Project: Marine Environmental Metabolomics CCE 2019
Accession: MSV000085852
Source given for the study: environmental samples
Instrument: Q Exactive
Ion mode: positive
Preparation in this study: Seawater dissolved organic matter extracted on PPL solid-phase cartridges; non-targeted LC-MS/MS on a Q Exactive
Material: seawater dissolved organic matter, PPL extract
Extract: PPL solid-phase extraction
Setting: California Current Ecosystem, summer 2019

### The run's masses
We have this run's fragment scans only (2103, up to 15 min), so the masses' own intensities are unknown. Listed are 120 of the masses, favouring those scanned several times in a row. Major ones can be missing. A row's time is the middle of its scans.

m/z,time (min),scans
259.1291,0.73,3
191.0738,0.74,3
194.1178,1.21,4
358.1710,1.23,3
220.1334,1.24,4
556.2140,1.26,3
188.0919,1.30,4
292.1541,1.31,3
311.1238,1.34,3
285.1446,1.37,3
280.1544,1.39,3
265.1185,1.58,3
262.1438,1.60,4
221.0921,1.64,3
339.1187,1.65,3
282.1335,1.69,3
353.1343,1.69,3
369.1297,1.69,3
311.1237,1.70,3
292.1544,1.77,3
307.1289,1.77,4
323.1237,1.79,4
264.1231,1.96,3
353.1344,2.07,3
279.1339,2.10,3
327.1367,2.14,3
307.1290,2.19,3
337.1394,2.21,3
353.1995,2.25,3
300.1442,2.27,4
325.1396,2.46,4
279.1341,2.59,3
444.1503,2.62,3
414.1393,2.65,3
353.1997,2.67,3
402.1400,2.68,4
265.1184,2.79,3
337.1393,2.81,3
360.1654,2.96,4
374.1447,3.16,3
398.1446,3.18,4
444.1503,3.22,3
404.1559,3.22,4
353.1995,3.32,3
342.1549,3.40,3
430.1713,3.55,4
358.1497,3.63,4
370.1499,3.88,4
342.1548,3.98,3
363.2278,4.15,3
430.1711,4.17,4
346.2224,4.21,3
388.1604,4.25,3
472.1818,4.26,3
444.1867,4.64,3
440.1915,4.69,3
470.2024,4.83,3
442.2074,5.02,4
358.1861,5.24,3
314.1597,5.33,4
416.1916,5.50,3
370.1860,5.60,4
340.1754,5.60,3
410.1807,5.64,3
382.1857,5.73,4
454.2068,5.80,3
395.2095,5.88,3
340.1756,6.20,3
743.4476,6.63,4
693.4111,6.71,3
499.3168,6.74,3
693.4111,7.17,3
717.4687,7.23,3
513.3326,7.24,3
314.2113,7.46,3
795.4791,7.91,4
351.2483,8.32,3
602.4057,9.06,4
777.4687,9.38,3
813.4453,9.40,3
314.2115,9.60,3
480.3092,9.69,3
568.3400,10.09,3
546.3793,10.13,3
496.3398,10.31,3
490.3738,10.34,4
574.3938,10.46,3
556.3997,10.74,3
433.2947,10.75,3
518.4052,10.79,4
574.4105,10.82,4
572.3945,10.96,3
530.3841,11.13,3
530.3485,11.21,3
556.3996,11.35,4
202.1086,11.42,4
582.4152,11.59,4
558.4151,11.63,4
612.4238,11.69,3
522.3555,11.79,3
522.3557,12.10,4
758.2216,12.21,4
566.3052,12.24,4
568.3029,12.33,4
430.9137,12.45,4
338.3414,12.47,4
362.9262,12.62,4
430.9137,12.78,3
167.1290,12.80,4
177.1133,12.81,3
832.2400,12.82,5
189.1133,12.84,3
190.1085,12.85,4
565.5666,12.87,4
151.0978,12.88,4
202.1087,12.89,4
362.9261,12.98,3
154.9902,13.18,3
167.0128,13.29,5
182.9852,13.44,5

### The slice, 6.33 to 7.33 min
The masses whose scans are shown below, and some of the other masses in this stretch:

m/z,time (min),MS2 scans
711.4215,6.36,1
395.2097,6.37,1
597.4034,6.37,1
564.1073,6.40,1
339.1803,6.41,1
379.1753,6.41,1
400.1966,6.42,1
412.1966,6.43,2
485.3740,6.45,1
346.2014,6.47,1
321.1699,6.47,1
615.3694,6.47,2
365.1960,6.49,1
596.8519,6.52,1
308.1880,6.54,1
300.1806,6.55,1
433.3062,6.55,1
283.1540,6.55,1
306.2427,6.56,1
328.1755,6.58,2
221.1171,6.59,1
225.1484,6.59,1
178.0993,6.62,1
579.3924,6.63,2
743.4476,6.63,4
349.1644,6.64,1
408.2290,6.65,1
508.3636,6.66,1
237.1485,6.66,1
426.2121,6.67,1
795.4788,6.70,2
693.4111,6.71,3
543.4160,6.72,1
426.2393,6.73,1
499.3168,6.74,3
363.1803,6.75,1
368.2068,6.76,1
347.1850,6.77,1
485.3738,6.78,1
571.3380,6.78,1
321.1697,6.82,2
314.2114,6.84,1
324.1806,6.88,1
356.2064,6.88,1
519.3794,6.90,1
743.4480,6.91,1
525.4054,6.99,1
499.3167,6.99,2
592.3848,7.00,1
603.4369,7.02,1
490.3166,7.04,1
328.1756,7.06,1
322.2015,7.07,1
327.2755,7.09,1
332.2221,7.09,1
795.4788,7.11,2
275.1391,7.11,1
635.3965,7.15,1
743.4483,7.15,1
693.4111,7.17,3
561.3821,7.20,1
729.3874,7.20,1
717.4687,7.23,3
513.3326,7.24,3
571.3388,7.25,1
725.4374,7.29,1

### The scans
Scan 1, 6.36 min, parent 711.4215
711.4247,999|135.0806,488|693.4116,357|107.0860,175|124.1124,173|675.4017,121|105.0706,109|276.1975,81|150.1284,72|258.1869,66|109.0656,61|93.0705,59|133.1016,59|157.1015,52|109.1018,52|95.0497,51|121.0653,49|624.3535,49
Best ion formula, uncertain: C40H59N2O9+.
Assigned peaks:
  711.4247 precursor
  693.4116 C40H57N2O8+
  675.4017 C40H55N2O7+
  624.3535 C36H50NO8+
  276.1975 C17H26NO2+
  258.1869 C17H24NO+
  157.1015 C12H13+
  150.1284 C10H16N+
  135.0806 C9H11O+
  124.1124 C8H14N+
  121.0653 C8H9O+
  109.1018 C8H13+
  109.0656 C7H9O+
  107.0860 C8H11+
  105.0706 C8H9+
  95.0497 C6H7O+
  93.0705 C7H9+

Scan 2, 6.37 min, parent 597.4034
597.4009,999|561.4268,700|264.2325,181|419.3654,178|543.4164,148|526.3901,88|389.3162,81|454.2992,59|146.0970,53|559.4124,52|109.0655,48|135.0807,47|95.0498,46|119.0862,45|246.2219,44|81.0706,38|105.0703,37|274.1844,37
Small ions: 146.0970 C10H12N+, 135.0807 C9H11O+, 119.0862 C9H11+, 109.0655 C7H9O+, 105.0703 C8H9+, 95.0498 C6H7O+, 81.0706 C6H9+.

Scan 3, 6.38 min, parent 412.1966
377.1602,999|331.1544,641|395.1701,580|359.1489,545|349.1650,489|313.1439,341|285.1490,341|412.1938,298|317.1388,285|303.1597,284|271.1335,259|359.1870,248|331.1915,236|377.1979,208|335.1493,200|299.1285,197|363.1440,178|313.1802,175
Likely formula C20H26O8 ([M+NH4]+, ion C20H30NO8+).
Assigned peaks:
  412.1938 precursor
  395.1701 C20H27O8+
  377.1602 C20H25O7+
  363.1440 C19H23O7+
  349.1650 C19H25O6+
  335.1493 C18H23O6+
  331.1544 C19H23O5+
  317.1388 C18H21O5+
  313.1439 C19H21O4+
  303.1597 C18H23O4+
  299.1285 C18H19O4+
  285.1490 C18H21O3+
  271.1335 C17H19O3+

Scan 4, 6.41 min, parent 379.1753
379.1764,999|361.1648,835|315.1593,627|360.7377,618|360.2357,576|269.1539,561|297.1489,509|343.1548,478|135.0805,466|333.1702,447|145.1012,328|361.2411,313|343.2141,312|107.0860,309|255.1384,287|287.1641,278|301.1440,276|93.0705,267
Likely formula C20H26O7 ([M+H]+, ion C20H27O7+).
Assigned peaks:
  379.1764 precursor
  361.1648 C20H25O6+
  343.1548 C20H23O5+
  333.1702 C19H25O5+
  315.1593 C19H23O4+
  301.1440 C18H21O4+
  297.1489 C19H21O3+
  269.1539 C18H21O2+
  255.1384 C17H19O2+
  135.0805 C9H11O+
  107.0860 C8H11+
  93.0705 C7H9+
Candidates for C20H26O7 [M+H]+, with the chance of each:
  Chaparrinone, CC1=CC(=O)C(O)C2(C)C1CC1OC(=O)CC3C(C)C(O)C4(O)OCC13C42 (0.30)
  CC1=CC(=O)C(O)C2(C)C1CC1OC(=O)CC3C(C)(O)C(O)C4OCC13C42 (0.03)
  none of these (0.67)

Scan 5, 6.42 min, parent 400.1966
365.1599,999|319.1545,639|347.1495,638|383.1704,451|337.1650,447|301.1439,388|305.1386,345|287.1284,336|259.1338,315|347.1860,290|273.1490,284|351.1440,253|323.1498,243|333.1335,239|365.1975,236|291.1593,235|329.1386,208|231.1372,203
Likely formula C19H26O8 ([M+NH4]+, ion C19H30NO8+).
Assigned peaks:
  383.1704 C19H27O8+
  365.1599 C19H25O7+
  351.1440 C18H23O7+
  347.1495 C19H23O6+
  337.1650 C18H25O6+
  333.1335 C18H21O6+
  329.1386 C19H21O5+
  323.1498 C17H23O6+
  319.1545 C18H23O5+
  305.1386 C17H21O5+
  301.1439 C18H21O4+
  291.1593 C17H23O4+
  287.1284 C17H19O4+
  273.1490 C17H21O3+
  259.1338 C16H19O3+

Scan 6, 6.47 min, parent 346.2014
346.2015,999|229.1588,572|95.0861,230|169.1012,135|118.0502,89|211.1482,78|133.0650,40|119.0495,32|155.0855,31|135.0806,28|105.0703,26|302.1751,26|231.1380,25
Composition C20H28NO4+; not identified further.
Assigned peaks:
  346.2015 precursor
  231.1380 C15H19O2+
  229.1588 C16H21O+
  211.1482 C16H19+
  169.1012 C13H13+
  155.0855 C12H11+
  135.0806 C9H11O+
  133.0650 C9H9O+
  119.0495 C8H7O+
  118.0502 C4H8NO3+
  105.0703 C8H9+
  95.0861 C7H11+

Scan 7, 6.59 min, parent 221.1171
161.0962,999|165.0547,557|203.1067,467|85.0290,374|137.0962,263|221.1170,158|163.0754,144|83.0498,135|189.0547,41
Composition C13H17O3+; not identified further.
Assigned peaks:
  221.1170 precursor
  203.1067 C13H15O2+
  165.0547 C9H9O3+
  163.0754 C10H11O2+
  161.0962 C11H13O+
  137.0962 C9H13O+
  85.0290 C4H5O2+
  83.0498 C5H7O+

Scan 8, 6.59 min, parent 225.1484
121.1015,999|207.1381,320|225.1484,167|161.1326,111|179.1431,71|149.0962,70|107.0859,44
Likely formula C13H20O3 ([M+H]+, ion C13H21O3+).
Assigned peaks:
  225.1484 precursor
  207.1381 C13H19O2+
  179.1431 C12H19O+
  161.1326 C12H17+
  149.0962 C10H13O+
  121.1015 C9H13+
  107.0859 C8H11+

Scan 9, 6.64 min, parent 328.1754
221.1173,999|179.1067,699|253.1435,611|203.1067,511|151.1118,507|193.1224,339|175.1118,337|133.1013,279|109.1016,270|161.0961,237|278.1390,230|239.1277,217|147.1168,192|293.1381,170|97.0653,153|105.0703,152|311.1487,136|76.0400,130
Composition C16H26NO6+; not identified further.
Assigned peaks:
  278.1390 C15H20NO4+
  253.1435 C14H21O4+
  239.1277 C13H19O4+
  221.1173 C13H17O3+
  203.1067 C13H15O2+
  193.1224 C12H17O2+
  179.1067 C11H15O2+
  175.1118 C12H15O+
  161.0961 C11H13O+
  151.1118 C10H15O+
  147.1168 C11H15+
  109.1016 C8H13+
  105.0703 C8H9+
  97.0653 C6H9O+

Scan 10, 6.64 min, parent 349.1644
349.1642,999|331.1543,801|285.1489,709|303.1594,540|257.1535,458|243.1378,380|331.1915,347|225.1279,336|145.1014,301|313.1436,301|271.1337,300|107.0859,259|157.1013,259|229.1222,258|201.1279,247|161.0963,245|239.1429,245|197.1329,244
Composition C19H25O6+; not identified further.
Assigned peaks:
  349.1642 precursor
  331.1543 C19H23O5+
  313.1436 C19H21O4+
  303.1594 C18H23O4+
  285.1489 C18H21O3+
  271.1337 C17H19O3+
  225.1279 C16H17O+
  201.1279 C14H17O+
  197.1329 C15H17+
  161.0963 C11H13O+
  157.1013 C12H13+
  107.0859 C8H11+

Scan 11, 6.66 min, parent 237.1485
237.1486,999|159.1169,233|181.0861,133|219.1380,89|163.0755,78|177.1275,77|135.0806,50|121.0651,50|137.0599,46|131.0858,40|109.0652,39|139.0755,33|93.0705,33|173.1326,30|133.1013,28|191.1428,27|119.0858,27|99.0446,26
Likely formula C14H20O3 ([M+H]+, ion C14H21O3+).
Assigned peaks:
  237.1486 precursor
  219.1380 C14H19O2+
  191.1428 C13H19O+
  181.0861 C10H13O3+
  177.1275 C12H17O+
  173.1326 C13H17+
  163.0755 C10H11O2+
  159.1169 C12H15+
  139.0755 C8H11O2+
  137.0599 C8H9O2+
  135.0806 C9H11O+
  131.0858 C10H11+
  121.0651 C8H9O+
  119.0858 C9H11+
  109.0652 C7H9O+
  99.0446 C5H7O2+
  93.0705 C7H9+

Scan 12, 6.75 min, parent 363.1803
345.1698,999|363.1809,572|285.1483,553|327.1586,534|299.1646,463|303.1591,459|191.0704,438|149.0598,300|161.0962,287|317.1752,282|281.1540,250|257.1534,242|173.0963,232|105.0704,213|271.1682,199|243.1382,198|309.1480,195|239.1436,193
Composition C20H27O6+; not identified further.
Assigned peaks:
  363.1809 precursor
  345.1698 C20H25O5+
  317.1752 C19H25O4+
  299.1646 C19H23O3+
  281.1540 C19H21O2+
  243.1382 C16H19O2+
  239.1436 C17H19O+
  191.0704 C11H11O3+
  173.0963 C12H13O+
  161.0962 C11H13O+
  149.0598 C9H9O2+
  105.0704 C8H9+

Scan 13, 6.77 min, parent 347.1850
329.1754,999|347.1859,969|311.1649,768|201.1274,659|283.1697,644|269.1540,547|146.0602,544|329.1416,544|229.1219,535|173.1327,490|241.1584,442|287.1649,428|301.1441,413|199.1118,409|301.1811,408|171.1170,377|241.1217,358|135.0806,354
Composition C20H27O5+; not identified further.
Assigned peaks:
  347.1859 precursor
  329.1754 C20H25O4+
  311.1649 C20H23O3+
  301.1811 C19H25O3+
  301.1441 C18H21O4+
  287.1649 C18H23O3+
  283.1697 C19H23O2+
  269.1540 C18H21O2+
  201.1274 C14H17O+
  199.1118 C14H15O+
  173.1327 C13H17+
  171.1170 C13H15+
  135.0806 C9H11O+

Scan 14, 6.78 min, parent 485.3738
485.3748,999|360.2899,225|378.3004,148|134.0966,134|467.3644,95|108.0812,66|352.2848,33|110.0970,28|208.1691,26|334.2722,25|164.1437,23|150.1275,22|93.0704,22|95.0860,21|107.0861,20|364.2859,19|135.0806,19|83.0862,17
Likely formula C30H48N2O3 ([M+H]+, ion C30H49N2O3+).
Assigned peaks:
  485.3748 precursor
  467.3644 C30H47N2O2+
  378.3004 C23H40NO3+
  364.2859 C22H38NO3+
  360.2899 C23H38NO2+
  352.2848 C21H38NO3+
  164.1437 C11H18N+
  150.1275 C10H16N+
  135.0806 C9H11O+
  134.0966 C9H12N+
  110.0970 C7H12N+
  108.0812 C7H10N+
  107.0861 C8H11+
  95.0860 C7H11+
  93.0704 C7H9+
  83.0862 C6H11+

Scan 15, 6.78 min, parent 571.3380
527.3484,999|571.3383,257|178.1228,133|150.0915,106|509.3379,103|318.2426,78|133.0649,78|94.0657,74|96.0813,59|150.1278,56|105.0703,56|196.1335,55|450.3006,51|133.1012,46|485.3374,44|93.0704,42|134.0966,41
Likely formula C32H46N2O7 ([M+H]+, ion C32H47N2O7+).
Assigned peaks:
  571.3383 precursor
  527.3484 C31H47N2O5+
  509.3379 C31H45N2O4+
  450.3006 C29H40NO3+
  196.1335 C11H18NO2+
  178.1228 C11H16NO+
  150.1278 C10H16N+
  150.0915 C9H12NO+
  134.0966 C9H12N+
  133.0649 C9H9O+
  105.0703 C8H9+
  96.0813 C6H10N+
  94.0657 C6H8N+
  93.0704 C7H9+

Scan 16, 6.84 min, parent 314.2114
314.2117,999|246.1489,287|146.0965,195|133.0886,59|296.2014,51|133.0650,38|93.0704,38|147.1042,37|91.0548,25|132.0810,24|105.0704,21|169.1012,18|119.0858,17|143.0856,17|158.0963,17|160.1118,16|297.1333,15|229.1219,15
Likely formula C20H27NO2 ([M+H]+, ion C20H28NO2+).
Assigned peaks:
  314.2117 precursor
  296.2014 C20H26NO+
  246.1489 C15H20NO2+
  169.1012 C13H13+
  160.1118 C11H14N+
  158.0963 C11H12N+
  147.1042 C10H13N+•
  146.0965 C10H12N+
  143.0856 C11H11+
  133.0650 C9H9O+
  132.0810 C9H10N+
  119.0858 C9H11+
  105.0704 C8H9+
  93.0704 C7H9+
  91.0548 C7H7+

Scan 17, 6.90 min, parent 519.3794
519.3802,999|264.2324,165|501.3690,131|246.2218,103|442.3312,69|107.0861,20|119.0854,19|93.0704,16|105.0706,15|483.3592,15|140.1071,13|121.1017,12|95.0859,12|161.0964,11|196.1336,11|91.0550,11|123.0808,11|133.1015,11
Composition C30H51N2O5+; not identified further.
Assigned peaks:
  519.3802 precursor
  501.3690 C30H49N2O4+
  483.3592 C30H47N2O3+
  264.2324 C17H30NO+
  246.2218 C17H28N+
  196.1336 C11H18NO2+
  161.0964 C11H13O+
  140.1071 C8H14NO+
  123.0808 C8H11O+
  121.1017 C9H13+
  119.0854 C9H11+
  107.0861 C8H11+
  105.0706 C8H9+
  95.0859 C7H11+
  93.0704 C7H9+
  91.0550 C7H7+

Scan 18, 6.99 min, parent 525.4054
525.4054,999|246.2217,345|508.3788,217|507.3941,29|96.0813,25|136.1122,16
Composition C33H53N2O3+; not identified further.
Assigned peaks:
  525.4054 precursor
  508.3788 C33H50NO3+
  246.2217 C17H28N+
  136.1122 C9H14N+
  96.0813 C6H10N+

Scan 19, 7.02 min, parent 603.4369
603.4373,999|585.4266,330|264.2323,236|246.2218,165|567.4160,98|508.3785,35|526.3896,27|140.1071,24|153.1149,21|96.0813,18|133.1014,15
Composition C35H59N2O6+; not identified further.
Assigned peaks:
  603.4373 precursor
  585.4266 C35H57N2O5+
  567.4160 C35H55N2O4+
  526.3896 C33H52NO4+
  508.3785 C30H52O6+•
  264.2323 C17H30NO+
  246.2218 C17H28N+
  140.1071 C8H14NO+
  96.0813 C6H10N+

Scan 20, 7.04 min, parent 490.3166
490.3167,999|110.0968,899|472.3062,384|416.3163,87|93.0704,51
Composition C28H44NO6+; not identified further.
Assigned peaks:
  490.3167 precursor
  472.3062 C28H42NO5+
  416.3163 C26H42NO3+
  110.0968 C7H12N+
  93.0704 C7H9+

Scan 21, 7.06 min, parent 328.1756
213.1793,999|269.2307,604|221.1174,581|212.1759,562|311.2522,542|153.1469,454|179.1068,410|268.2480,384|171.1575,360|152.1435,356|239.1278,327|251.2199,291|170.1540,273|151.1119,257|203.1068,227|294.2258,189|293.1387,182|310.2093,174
Best ion formula, uncertain: C16H26NO6+.

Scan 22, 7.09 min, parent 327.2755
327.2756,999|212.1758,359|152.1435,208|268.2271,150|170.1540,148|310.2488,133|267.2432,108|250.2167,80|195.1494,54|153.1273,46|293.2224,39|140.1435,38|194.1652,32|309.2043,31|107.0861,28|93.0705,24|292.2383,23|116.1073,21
Likely formula C17H34N4O2 ([M+H]+, ion C17H35N4O2+).
Assigned peaks:
  327.2756 precursor
  267.2432 C16H31N2O+
  250.2167 C16H28NO+
  212.1758 C11H22N3O+
  195.1494 C11H19N2O+
  194.1652 C11H20N3+
  170.1540 C10H20NO+
  153.1273 C10H17O+
  152.1435 C10H18N+
  140.1435 C9H18N+
  116.1073 C6H14NO+
  107.0861 C8H11+
  93.0705 C7H9+

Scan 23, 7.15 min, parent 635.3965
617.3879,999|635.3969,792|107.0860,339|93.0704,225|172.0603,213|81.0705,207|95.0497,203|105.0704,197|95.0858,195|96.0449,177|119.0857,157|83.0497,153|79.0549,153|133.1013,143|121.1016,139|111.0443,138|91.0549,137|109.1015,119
Candidate ion formulas, none certain: C40H51N4O3+ 0.12. Losses from the precursor: H2O to 617.3879. Small ions: 121.1016 C9H13+, 119.0857 C9H11+, 111.0443 C6H7O2+, 109.1015 C8H13+, 107.0860 C8H11+, 105.0704 C8H9+, 96.0449 C5H6NO+, 95.0858 C7H11+, 95.0497 C6H7O+, 93.0704 C7H9+, 91.0549 C7H7+, 83.0497 C5H7O+, 81.0705 C6H9+, 79.0549 C6H7+.

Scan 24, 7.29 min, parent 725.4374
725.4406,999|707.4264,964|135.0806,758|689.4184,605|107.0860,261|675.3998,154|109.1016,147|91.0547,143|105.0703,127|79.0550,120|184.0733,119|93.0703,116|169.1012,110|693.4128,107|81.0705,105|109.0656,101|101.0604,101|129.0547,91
Losses from the precursor: CH4O to 693.4128, 2 H2O to 689.4184. Small ions: 135.0806 C9H11O+, 129.0547 C6H9O3+, 109.1016 C8H13+, 109.0656 C7H9O+, 107.0860 C8H11+, 105.0703 C8H9+, 101.0604 C5H9O2+, 93.0703 C7H9+, 91.0547 C7H7+, 81.0705 C6H9+, 79.0550 C6H7+.

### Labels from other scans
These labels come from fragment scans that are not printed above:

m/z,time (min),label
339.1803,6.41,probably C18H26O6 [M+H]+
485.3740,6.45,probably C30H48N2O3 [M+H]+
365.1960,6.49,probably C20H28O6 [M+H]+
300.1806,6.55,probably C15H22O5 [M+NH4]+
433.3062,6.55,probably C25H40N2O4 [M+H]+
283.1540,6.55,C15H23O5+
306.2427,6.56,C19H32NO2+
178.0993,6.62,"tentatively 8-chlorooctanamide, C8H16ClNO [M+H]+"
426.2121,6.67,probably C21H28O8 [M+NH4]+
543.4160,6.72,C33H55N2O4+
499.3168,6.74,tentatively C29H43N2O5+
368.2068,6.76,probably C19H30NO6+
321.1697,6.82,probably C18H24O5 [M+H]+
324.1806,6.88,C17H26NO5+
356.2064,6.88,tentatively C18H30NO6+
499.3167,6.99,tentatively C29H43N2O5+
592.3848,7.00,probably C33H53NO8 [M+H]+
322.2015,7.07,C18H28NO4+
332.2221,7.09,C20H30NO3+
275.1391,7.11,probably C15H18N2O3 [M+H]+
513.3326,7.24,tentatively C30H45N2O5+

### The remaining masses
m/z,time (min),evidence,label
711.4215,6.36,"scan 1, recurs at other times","tentatively C40H59N2O9+ (perhaps background, or a peak's tail)"
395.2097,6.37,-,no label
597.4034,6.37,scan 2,no label
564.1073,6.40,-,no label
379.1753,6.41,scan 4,probably C20H26O7 [M+H]+
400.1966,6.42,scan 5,probably C19H26O8 [M+NH4]+
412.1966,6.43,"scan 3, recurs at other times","probably C20H26O8 [M+NH4]+ (perhaps background, or a peak's tail)"
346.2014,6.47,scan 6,C20H28NO4+
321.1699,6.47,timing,probably [M+H-H2O]+ of the molecule that gives 339.1803 (C18H26O6)
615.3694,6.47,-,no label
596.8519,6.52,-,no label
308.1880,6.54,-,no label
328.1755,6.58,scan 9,C16H26NO6+
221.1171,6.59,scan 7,C13H17O3+
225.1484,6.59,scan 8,probably C13H20O3 [M+H]+
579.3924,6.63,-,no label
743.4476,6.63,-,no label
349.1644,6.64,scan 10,C19H25O6+
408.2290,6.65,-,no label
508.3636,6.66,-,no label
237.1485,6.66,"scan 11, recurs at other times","probably C14H20O3 [M+H]+ (perhaps background, or a peak's tail)"
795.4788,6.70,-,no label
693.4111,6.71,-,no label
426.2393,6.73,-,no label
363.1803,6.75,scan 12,C20H27O6+
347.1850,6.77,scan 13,C20H27O5+
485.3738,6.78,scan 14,probably C30H48N2O3 [M+H]+
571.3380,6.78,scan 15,probably C32H46N2O7 [M+H]+
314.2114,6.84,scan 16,probably C20H27NO2 [M+H]+
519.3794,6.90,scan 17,C30H51N2O5+
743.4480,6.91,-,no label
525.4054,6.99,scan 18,C33H53N2O3+
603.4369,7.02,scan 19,C35H59N2O6+
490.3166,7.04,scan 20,C28H44NO6+
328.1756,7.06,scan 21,tentatively C16H26NO6+
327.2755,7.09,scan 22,probably C17H34N4O2 [M+H]+
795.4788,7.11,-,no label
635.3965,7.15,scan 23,no label
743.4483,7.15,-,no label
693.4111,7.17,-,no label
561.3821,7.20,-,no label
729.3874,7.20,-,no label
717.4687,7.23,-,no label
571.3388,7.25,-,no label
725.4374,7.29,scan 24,no label

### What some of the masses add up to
- At 6.41 min, 2 masses probably come from one molecule, C18H26O6: 339.1803 [M+H]+ and 321.1699 [M+H-H2O]+.